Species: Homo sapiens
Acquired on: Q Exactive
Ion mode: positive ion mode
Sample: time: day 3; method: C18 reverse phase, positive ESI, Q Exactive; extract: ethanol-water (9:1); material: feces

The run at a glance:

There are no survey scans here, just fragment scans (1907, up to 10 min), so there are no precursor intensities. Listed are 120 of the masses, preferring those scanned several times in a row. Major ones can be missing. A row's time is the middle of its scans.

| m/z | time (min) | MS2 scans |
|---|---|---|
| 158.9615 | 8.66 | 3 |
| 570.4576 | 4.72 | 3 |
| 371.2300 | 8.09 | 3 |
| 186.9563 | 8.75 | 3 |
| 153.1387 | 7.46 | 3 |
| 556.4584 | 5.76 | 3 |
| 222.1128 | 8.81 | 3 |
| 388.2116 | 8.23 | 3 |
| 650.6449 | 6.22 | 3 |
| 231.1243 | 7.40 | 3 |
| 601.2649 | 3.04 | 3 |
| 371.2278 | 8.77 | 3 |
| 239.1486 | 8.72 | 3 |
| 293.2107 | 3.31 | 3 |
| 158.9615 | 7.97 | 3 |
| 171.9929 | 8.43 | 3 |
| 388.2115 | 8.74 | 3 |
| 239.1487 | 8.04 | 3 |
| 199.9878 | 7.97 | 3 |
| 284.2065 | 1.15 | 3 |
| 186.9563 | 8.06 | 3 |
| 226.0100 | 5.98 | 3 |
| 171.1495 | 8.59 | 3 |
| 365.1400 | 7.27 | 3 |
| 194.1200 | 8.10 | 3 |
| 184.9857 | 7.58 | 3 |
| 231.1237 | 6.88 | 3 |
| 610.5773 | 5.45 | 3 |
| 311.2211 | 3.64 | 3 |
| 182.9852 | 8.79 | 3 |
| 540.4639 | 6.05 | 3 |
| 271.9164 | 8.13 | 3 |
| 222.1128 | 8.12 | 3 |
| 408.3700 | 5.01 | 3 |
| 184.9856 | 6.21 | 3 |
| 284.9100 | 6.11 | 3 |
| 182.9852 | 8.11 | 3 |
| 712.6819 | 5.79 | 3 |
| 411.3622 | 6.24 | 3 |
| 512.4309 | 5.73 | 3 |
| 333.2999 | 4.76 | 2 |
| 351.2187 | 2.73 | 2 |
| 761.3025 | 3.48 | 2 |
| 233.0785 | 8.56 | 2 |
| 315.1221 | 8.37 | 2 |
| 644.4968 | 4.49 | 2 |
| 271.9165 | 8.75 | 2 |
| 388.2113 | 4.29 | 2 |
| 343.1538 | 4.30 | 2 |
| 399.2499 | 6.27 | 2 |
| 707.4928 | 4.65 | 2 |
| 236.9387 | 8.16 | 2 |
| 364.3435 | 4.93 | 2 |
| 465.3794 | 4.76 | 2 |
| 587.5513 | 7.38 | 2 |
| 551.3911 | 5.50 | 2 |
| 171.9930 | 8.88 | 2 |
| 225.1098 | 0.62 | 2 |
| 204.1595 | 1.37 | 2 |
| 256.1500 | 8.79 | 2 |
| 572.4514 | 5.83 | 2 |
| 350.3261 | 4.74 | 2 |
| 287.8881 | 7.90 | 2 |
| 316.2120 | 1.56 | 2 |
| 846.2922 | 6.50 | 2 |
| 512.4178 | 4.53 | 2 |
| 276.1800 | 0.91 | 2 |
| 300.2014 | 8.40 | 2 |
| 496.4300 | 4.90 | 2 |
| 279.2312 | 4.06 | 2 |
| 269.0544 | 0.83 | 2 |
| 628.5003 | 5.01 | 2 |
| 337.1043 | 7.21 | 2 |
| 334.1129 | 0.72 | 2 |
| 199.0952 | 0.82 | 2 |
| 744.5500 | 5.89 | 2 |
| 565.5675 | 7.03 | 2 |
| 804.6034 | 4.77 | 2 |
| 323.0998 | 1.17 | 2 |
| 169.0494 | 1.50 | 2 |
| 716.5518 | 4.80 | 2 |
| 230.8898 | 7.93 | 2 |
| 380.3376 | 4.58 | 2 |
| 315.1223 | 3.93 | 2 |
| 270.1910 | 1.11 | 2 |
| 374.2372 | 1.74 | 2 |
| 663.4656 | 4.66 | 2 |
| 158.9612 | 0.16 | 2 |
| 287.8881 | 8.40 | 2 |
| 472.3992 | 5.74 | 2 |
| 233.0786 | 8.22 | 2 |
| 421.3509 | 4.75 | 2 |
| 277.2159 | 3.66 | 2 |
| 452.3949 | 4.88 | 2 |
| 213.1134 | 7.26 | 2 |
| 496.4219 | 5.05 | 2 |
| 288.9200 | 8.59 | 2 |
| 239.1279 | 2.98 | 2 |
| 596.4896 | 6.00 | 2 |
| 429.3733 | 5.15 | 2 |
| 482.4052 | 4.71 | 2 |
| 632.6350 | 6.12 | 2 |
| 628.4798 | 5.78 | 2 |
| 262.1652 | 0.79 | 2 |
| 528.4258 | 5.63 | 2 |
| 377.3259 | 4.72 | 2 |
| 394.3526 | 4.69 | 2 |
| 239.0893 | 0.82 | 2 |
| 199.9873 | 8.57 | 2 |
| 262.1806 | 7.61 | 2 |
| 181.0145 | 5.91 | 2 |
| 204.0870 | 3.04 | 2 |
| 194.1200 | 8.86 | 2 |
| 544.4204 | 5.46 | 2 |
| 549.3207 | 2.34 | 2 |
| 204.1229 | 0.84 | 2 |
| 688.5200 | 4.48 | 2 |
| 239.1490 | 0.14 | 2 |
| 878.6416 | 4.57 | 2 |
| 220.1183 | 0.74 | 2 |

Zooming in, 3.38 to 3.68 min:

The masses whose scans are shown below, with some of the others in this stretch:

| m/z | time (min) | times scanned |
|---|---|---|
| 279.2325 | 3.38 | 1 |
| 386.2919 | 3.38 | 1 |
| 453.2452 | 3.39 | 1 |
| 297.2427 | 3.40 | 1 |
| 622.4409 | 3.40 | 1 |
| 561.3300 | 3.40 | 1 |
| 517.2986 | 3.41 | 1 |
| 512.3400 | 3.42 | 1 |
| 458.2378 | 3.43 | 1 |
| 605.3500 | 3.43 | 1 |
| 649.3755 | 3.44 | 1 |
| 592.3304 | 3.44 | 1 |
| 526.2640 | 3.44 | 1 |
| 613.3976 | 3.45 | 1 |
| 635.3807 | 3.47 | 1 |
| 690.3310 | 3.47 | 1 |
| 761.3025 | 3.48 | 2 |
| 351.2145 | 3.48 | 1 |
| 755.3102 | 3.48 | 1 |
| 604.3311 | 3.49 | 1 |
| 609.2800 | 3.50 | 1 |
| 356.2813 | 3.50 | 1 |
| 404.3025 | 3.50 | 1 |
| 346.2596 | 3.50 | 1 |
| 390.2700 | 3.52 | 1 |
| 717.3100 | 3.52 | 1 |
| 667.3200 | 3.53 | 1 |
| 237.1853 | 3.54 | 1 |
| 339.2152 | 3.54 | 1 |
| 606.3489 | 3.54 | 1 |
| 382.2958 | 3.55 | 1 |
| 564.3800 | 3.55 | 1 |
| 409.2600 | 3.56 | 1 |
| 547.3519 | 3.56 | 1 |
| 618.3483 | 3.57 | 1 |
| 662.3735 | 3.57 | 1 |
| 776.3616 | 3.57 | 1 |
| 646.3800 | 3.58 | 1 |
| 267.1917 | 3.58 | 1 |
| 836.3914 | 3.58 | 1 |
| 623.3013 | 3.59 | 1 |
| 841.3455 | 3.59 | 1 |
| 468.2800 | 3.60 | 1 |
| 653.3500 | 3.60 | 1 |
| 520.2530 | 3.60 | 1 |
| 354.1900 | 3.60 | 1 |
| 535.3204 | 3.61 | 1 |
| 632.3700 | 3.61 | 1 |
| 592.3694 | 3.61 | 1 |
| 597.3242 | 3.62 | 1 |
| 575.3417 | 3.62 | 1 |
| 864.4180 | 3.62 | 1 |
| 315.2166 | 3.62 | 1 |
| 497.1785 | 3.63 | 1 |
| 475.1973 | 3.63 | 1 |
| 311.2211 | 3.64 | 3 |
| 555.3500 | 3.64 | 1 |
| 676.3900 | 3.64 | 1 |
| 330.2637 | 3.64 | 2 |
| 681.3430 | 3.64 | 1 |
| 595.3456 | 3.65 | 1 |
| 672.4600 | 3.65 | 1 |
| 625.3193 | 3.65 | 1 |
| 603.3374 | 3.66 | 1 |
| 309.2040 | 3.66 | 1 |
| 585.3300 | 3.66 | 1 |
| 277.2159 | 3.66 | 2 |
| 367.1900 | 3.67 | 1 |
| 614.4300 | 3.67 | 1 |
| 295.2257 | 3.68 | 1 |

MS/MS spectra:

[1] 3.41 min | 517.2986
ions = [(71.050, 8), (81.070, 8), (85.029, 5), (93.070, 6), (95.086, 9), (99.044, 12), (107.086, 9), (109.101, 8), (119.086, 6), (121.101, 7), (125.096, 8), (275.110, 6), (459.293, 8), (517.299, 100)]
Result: Small ions: 121.101 C9H13+, 109.101 C8H13+, 107.086 C8H11+, 95.086 C7H11+, 81.070 C6H9+. Candidate ion formulas, none certain: C26H45O10+, score 0.52; C30H45O5S+, score 0.27; C24H46NaO10+, score 0.10. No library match.

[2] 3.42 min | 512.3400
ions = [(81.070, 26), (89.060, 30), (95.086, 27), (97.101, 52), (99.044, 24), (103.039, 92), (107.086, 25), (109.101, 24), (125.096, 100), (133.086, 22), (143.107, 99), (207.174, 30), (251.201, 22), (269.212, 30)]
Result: Tentative composition C24H50NO10+. Confidence 0.69.

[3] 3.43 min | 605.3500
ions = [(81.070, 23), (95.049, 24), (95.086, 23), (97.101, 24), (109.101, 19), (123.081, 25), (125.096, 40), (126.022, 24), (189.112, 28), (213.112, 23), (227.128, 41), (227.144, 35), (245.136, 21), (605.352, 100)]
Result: Small ions: 109.101 C8H13+, 97.101 C7H13+, 95.086 C7H11+, 81.070 C6H9+. No confident formula. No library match.

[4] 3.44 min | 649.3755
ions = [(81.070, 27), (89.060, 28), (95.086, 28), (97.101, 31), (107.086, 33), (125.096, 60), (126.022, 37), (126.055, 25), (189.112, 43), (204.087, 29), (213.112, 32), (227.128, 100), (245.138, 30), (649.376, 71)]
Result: Small ions: 107.086 C8H11+, 97.101 C7H13+, 95.086 C7H11+, 89.060 C4H9O2+, 81.070 C6H9+. Commonly read as 89.060 (polyethylene glycol unit), though other structures fit. No confident formula. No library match.

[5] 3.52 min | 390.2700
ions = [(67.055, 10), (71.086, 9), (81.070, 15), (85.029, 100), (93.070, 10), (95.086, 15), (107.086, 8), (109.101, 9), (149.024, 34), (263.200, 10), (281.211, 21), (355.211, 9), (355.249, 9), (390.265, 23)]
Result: Small ions: 95.086 C7H11+, 93.070 C7H9+, 85.029 C4H5O2+, 81.070 C6H9+, 67.055 C5H7+. Candidate ion formulas, none certain: C20H40NO4S+, score 0.11. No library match.

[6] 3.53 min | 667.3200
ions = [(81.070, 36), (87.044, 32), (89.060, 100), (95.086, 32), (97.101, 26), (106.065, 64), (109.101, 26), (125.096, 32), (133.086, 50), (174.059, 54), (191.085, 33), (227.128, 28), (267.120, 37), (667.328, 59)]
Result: Small ions: 106.065 C7H8N+, 95.086 C7H11+, 89.060 C4H9O2+, 87.044 C4H7O2+, 81.070 C6H9+. Commonly read as 89.060 (polyethylene glycol unit), though other structures fit. No confident formula. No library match.

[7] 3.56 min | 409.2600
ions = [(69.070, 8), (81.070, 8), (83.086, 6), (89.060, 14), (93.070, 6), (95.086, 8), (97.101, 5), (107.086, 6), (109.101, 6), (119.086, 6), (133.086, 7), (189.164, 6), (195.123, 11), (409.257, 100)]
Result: Small ions: 95.086 C7H11+, 89.060 C4H9O2+, 83.086 C6H11+, 81.070 C6H9+, 69.070 C5H9+. Commonly read as 89.060 (polyethylene glycol unit), though other structures fit. No confident formula. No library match.

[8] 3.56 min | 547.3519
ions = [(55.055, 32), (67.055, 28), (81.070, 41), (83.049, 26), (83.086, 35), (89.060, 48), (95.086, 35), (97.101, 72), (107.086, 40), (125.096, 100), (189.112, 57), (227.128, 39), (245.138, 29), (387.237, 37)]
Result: Tentative composition C28H51O10+. Another ion of the same compound would help confirm this. Confidence 0.52.

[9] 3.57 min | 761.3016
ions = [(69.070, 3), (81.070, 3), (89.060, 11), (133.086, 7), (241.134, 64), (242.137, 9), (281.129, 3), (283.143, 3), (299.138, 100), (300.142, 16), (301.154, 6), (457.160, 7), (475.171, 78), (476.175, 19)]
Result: Ion C39H45N4O12+, likely [M+H]+ of C39H44N4O12; structure open. Confidence 0.92. Likely class: Tetrapyrroles and derivatives.
Structure candidates for C39H44N4O12 [M+H]+, most likely first: Bilirubin glucuronide, C=CC1=C(C)C(=Cc2[nH]c(Cc3[nH]c(C=C4NC(=O)C(C)=C4C=C)c(C)c3CCC(=O)O)c(CCC(=O)OC3OC(C(=O)O)C(O)C(O)C3O)c2C)NC1=O 25% | mono(glucosyluronic acid)bilirubin, C=CC1=C(C)C(=Cc2[nH]c(Cc3[nH]c(C=C4NC(=O)C(C)=C4C=C)c(C)c3CCC(=O)OC3OC(C(=O)O)C(O)C(O)C3O)c(CCC(=O)O)c2C)NC1=O 21% | C=CC1=C(C)C(=Cc2[nH]c(Cc3[nH]c(C=C4NC(=O)C(C)=C4C=C)c(C)c3CCC(=O)O)c(CCC(=O)OC3C(O)OC(C(=O)O)C(O)C3O)c2C)NC1=O 6% | other 48%

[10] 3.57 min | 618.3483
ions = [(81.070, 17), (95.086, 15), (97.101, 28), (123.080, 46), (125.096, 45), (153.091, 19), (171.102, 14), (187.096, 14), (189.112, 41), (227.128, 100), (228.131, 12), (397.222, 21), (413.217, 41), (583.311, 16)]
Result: Losses from the precursor: H2O + NH3 to 583.311. Tentative composition C30H52NO12+. Another ion of the same compound would help confirm this. Confidence 0.80.

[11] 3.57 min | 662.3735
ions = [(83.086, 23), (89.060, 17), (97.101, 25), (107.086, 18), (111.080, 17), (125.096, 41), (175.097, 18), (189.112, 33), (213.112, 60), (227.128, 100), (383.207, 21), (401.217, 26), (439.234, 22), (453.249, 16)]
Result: Tentative composition C32H56NO13+. Confidence 0.78.

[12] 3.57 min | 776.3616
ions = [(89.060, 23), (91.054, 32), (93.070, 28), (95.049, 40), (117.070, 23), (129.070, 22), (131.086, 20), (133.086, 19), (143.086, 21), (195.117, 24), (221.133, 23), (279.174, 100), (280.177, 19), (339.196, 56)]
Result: Small ions: 129.070 C10H9+, 117.070 C9H9+, 93.070 C7H9+, 91.054 C7H7+, 89.060 C4H9O2+. Commonly read as 91.054 (benzyl or tropylium), 89.060 (polyethylene glycol unit), though other structures fit. No confident formula. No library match.

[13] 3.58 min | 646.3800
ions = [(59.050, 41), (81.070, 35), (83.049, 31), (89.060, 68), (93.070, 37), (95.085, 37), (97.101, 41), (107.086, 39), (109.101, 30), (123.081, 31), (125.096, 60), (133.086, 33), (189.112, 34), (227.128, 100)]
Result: Tentative composition C32H56NO12+. Another ion of the same compound would help confirm this. Confidence 0.63.

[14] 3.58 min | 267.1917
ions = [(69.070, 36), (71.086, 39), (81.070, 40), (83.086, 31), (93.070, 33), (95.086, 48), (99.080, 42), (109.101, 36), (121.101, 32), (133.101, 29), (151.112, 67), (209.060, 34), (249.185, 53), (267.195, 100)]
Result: Small ions: 83.086 C6H11+, 71.086 C5H11+, 69.070 C5H9+. No confident formula. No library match.

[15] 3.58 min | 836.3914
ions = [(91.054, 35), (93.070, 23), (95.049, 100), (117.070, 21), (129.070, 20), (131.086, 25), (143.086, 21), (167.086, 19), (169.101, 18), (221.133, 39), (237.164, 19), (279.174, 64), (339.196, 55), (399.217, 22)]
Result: Small ions: 143.086 C11H11+, 131.086 C10H11+, 117.070 C9H9+, 93.070 C7H9+, 91.054 C7H7+. Commonly read as 91.054 (benzyl or tropylium), though other structures fit. No confident formula. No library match.

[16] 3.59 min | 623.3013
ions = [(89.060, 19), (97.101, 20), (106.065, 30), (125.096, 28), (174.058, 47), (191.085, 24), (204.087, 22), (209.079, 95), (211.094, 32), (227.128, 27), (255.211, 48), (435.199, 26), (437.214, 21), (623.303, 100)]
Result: Tentative composition C30H48NaO12+. Another ion of the same compound would help confirm this. Confidence 0.55.

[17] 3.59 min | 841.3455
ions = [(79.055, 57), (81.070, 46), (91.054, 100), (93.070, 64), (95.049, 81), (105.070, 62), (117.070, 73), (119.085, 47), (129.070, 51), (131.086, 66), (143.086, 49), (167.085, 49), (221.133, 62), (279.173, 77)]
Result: Small ions: 131.086 C10H11+, 117.070 C9H9+, 105.070 C8H9+, 93.070 C7H9+, 91.054 C7H7+. Commonly read as 91.054 (benzyl or tropylium), though other structures fit. No confident formula. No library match.

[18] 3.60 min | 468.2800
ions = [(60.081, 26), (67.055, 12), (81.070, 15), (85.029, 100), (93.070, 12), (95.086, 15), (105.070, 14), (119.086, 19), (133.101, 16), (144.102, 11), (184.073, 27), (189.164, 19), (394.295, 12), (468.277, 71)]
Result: Small ions: 133.101 C10H13+, 119.086 C9H11+, 85.029 C4H5O2+, 81.070 C6H9+, 60.081 C3H10N+. Commonly read as 85.029 (the acylcarnitine marker), though other structures fit. Candidate ion formulas, none certain: C21H42NO10+, score 0.47. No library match.

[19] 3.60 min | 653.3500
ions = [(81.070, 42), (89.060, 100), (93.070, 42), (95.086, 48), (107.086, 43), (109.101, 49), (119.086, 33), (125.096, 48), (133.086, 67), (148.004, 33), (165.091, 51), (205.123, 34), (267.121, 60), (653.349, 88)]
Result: Ion C32H54NaO12+, likely [M+Na]+ of C32H54O12; structure open. Another ion of the same compound would help confirm this. Confidence 0.75.

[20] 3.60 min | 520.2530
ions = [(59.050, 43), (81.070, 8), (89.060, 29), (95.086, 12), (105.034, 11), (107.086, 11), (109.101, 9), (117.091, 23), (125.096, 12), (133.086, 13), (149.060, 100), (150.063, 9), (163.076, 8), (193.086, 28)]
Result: Tentative composition C27H38NO9+. Confidence 0.56.

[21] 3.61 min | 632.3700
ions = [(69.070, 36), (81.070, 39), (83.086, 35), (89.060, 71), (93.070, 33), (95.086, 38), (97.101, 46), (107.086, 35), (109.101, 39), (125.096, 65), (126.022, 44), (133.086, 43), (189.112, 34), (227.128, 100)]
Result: Small ions: 109.101 C8H13+, 97.101 C7H13+, 95.086 C7H11+, 89.060 C4H9O2+, 81.070 C6H9+. Commonly read as 89.060 (polyethylene glycol unit), though other structures fit. Candidate ion formulas, none certain: C35H55NO7P+, score 0.21. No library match.

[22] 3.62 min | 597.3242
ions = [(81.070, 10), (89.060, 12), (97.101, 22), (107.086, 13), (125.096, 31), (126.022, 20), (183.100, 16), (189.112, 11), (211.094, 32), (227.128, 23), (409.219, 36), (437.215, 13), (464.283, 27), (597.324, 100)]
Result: Tentative composition C29H50NaO11+.

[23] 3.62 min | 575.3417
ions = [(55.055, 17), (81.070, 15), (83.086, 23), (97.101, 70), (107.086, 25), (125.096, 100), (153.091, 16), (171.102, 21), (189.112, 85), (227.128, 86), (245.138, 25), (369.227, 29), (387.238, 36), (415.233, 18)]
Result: Tentative composition C29H51O11+.

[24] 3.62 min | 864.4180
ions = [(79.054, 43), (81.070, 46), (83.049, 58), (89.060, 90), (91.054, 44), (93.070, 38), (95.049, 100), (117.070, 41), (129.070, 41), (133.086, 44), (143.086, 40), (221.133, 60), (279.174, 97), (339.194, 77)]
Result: Small ions: 117.070 C9H9+, 91.054 C7H7+, 89.060 C4H9O2+, 81.070 C6H9+, 79.054 C6H7+. Commonly read as 91.054 (benzyl or tropylium), 89.060 (polyethylene glycol unit), though other structures fit. No confident formula. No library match.

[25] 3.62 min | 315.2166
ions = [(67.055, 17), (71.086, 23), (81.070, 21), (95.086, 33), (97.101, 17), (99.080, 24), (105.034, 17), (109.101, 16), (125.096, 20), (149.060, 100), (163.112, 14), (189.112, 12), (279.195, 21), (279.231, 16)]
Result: Losses from the precursor: 2 H2O to 279.195. Ion C17H31O5+, likely [M+H]+ of C17H30O5; structure open. Confidence 0.81.

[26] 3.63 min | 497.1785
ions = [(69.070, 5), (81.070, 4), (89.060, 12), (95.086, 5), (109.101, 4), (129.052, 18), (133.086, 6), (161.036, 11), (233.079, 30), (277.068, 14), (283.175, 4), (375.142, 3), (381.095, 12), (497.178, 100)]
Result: Ion C25H30NaO9+, likely [M+Na]+ of C25H30O9; structure open. A better scan would help confirm this. Confidence 0.82.

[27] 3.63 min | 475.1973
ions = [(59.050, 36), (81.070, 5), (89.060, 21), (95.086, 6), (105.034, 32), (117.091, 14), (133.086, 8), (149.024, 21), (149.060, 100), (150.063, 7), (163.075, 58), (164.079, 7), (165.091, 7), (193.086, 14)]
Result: Elutes with scan 26, and together they fit one molecule, C25H30O9, as [M+Na]+ there and [M+H]+ here. Tentatively O=C(OCCOCCOCCOCCOCCOC(=O)c1ccccc1)C(=O)c1ccccc1 or a related isomer (C25H30O9, [M+H]+). Confidence 0.50.
Structure candidates for C25H30O9 [M+H]+, most likely first: O=C(OCCOCCOCCOCCOCCOC(=O)c1ccccc1)C(=O)c1ccccc1 16% | other 84%

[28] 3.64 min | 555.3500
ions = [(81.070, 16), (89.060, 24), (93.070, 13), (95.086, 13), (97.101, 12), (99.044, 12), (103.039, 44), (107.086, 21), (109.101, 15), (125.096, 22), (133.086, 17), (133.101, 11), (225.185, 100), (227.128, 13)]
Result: Tentative composition C26H47N6O7+. This spectrum alone may not be enough to confirm it. Confidence 0.61.

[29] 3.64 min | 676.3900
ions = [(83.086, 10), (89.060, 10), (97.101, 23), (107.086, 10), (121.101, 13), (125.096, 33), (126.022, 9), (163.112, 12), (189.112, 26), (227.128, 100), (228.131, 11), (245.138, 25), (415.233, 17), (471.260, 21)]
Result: Small ions: 121.101 C9H13+, 107.086 C8H11+, 97.101 C7H13+, 89.060 C4H9O2+, 83.086 C6H11+. Candidate ion formulas, none certain: C33H58NO13+, score 0.29. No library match.

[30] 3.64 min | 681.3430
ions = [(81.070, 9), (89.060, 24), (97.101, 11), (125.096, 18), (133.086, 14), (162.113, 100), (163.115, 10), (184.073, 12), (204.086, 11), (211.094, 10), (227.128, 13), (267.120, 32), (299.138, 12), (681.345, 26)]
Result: Small ions: 97.101 C7H13+, 89.060 C4H9O2+, 81.070 C6H9+. Commonly read as 89.060 (polyethylene glycol unit), though other structures fit. No confident formula. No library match.

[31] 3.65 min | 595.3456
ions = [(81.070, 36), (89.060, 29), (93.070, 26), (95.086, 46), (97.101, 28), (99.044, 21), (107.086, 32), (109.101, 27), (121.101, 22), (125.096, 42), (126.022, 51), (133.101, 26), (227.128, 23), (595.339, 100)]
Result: Small ions: 107.086 C8H11+, 97.101 C7H13+, 95.086 C7H11+, 89.060 C4H9O2+, 81.070 C6H9+. Commonly read as 89.060 (polyethylene glycol unit), though other structures fit. No confident formula. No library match.

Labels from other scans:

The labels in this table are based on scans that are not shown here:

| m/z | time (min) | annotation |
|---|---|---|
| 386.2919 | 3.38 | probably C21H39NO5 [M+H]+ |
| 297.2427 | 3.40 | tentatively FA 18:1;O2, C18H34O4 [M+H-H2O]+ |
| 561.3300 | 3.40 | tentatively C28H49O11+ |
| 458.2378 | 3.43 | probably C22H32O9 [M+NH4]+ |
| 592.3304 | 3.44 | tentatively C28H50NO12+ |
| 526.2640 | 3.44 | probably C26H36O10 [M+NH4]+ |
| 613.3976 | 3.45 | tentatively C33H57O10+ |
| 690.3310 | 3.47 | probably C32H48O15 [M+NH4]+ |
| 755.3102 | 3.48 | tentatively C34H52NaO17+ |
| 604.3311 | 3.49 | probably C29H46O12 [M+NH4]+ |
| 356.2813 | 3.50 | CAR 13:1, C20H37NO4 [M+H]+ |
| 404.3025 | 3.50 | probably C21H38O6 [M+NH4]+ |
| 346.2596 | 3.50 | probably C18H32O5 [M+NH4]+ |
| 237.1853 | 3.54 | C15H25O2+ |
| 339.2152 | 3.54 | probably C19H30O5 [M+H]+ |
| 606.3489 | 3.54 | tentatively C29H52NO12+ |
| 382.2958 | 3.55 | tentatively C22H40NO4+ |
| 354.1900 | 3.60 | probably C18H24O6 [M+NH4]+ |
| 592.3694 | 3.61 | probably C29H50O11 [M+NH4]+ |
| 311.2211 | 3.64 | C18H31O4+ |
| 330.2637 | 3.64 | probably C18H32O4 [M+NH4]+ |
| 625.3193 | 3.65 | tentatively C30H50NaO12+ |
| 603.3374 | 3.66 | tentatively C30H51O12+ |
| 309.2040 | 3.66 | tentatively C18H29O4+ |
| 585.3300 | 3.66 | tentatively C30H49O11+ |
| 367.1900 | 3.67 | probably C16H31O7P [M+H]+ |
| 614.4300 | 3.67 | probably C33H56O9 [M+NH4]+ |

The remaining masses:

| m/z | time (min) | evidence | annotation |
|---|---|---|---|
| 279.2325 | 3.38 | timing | probably [M+H-2H2O]+ of the molecule that gives 297.2427 (tentatively FA 18:1;O2) |
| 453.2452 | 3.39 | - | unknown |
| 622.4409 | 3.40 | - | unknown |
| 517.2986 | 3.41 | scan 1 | unknown |
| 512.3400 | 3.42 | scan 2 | tentatively C24H50NO10+ |
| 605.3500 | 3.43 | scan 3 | unknown |
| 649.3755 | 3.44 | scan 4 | unknown |
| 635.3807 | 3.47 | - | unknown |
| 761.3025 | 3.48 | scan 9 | probably C39H44N4O12 [M+H]+ |
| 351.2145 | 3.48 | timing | probably [M+Na]+ of the molecule that gives 346.2596 (C18H32O5) |
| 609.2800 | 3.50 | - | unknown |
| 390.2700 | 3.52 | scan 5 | unknown |
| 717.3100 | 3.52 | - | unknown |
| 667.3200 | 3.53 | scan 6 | unknown |
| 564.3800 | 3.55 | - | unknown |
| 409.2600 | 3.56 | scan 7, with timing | probably [M+Na]+ of the molecule that gives 404.3025 (C21H38O6) |
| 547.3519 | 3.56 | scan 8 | tentatively C28H51O10+ |
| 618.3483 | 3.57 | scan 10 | tentatively C30H52NO12+ |
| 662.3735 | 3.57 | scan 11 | tentatively C32H56NO13+ |
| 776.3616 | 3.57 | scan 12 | unknown |
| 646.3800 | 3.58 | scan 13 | tentatively C32H56NO12+ |
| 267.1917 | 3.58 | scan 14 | unknown |
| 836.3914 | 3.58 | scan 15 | unknown |
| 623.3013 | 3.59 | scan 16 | tentatively C30H48NaO12+ |
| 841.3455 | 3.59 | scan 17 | unknown |
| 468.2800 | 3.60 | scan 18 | unknown |
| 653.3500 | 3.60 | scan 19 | probably C32H54O12 [M+Na]+ |
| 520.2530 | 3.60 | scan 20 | tentatively C27H38NO9+ |
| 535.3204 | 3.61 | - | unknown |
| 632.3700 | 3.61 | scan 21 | unknown |
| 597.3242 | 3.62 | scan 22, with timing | probably [M+Na]+ of the molecule that gives 592.3694 (C29H50O11) |
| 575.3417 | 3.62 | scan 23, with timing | probably [M+H]+ of the molecule that gives 592.3694 (C29H50O11) |
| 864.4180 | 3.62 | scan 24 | unknown |
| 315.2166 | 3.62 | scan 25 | probably C17H30O5 [M+H]+ |
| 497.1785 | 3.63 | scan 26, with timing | probably [M+Na]+ of the molecule that gives 475.1973 (C25H30O9), usually a lab contaminant |
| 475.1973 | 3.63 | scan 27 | tentatively O=C(OCCOCCOCCOCCOCCOC(=O)c1ccccc1)C(=O)c1ccccc1 or an isomer, C25H30O9 [M+H]+, usually a lab contaminant |
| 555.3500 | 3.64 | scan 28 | tentatively C26H47N6O7+ |
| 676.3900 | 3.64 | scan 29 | unknown |
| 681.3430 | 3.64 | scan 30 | unknown |
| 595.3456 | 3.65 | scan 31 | unknown |
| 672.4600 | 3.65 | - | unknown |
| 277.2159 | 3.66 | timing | probably [M+H-2H2O]+ of the molecule that gives 330.2637 (C18H32O4) |
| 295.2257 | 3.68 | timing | probably [M+H-H2O]+ of the molecule that gives 330.2637 (C18H32O4) |

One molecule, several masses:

- At 3.40 min, 2 masses probably come from one molecule, tentatively FA 18:1;O2 (C18H34O4): 297.2427 [M+H-H2O]+ and 279.2325 [M+H-2H2O]+.
- At 3.50 min, 2 masses probably come from one molecule, C21H38O6: 404.3025 [M+NH4]+ and 409.2600 [M+Na]+.
- At 3.50 min, 2 masses probably come from one molecule, C18H32O5: 346.2596 [M+NH4]+ and 351.2145 [M+Na]+.
- At 3.61 min, 3 masses probably come from one molecule, C29H50O11: 592.3694 [M+NH4]+, 575.3417 [M+H]+ and 597.3242 [M+Na]+.
- At 3.63 min, 2 masses probably come from one molecule, tentatively O=C(OCCOCCOCCOCCOCCOC(=O)c1ccccc1)C(=O)c1ccccc1 or an isomer (C25H30O9), usually a lab contaminant: 475.1973 [M+H]+ and 497.1785 [M+Na]+.
- At 3.64 min, 3 masses probably come from one molecule, C18H32O4: 330.2637 [M+NH4]+, 295.2257 [M+H-H2O]+ and 277.2159 [M+H-2H2O]+.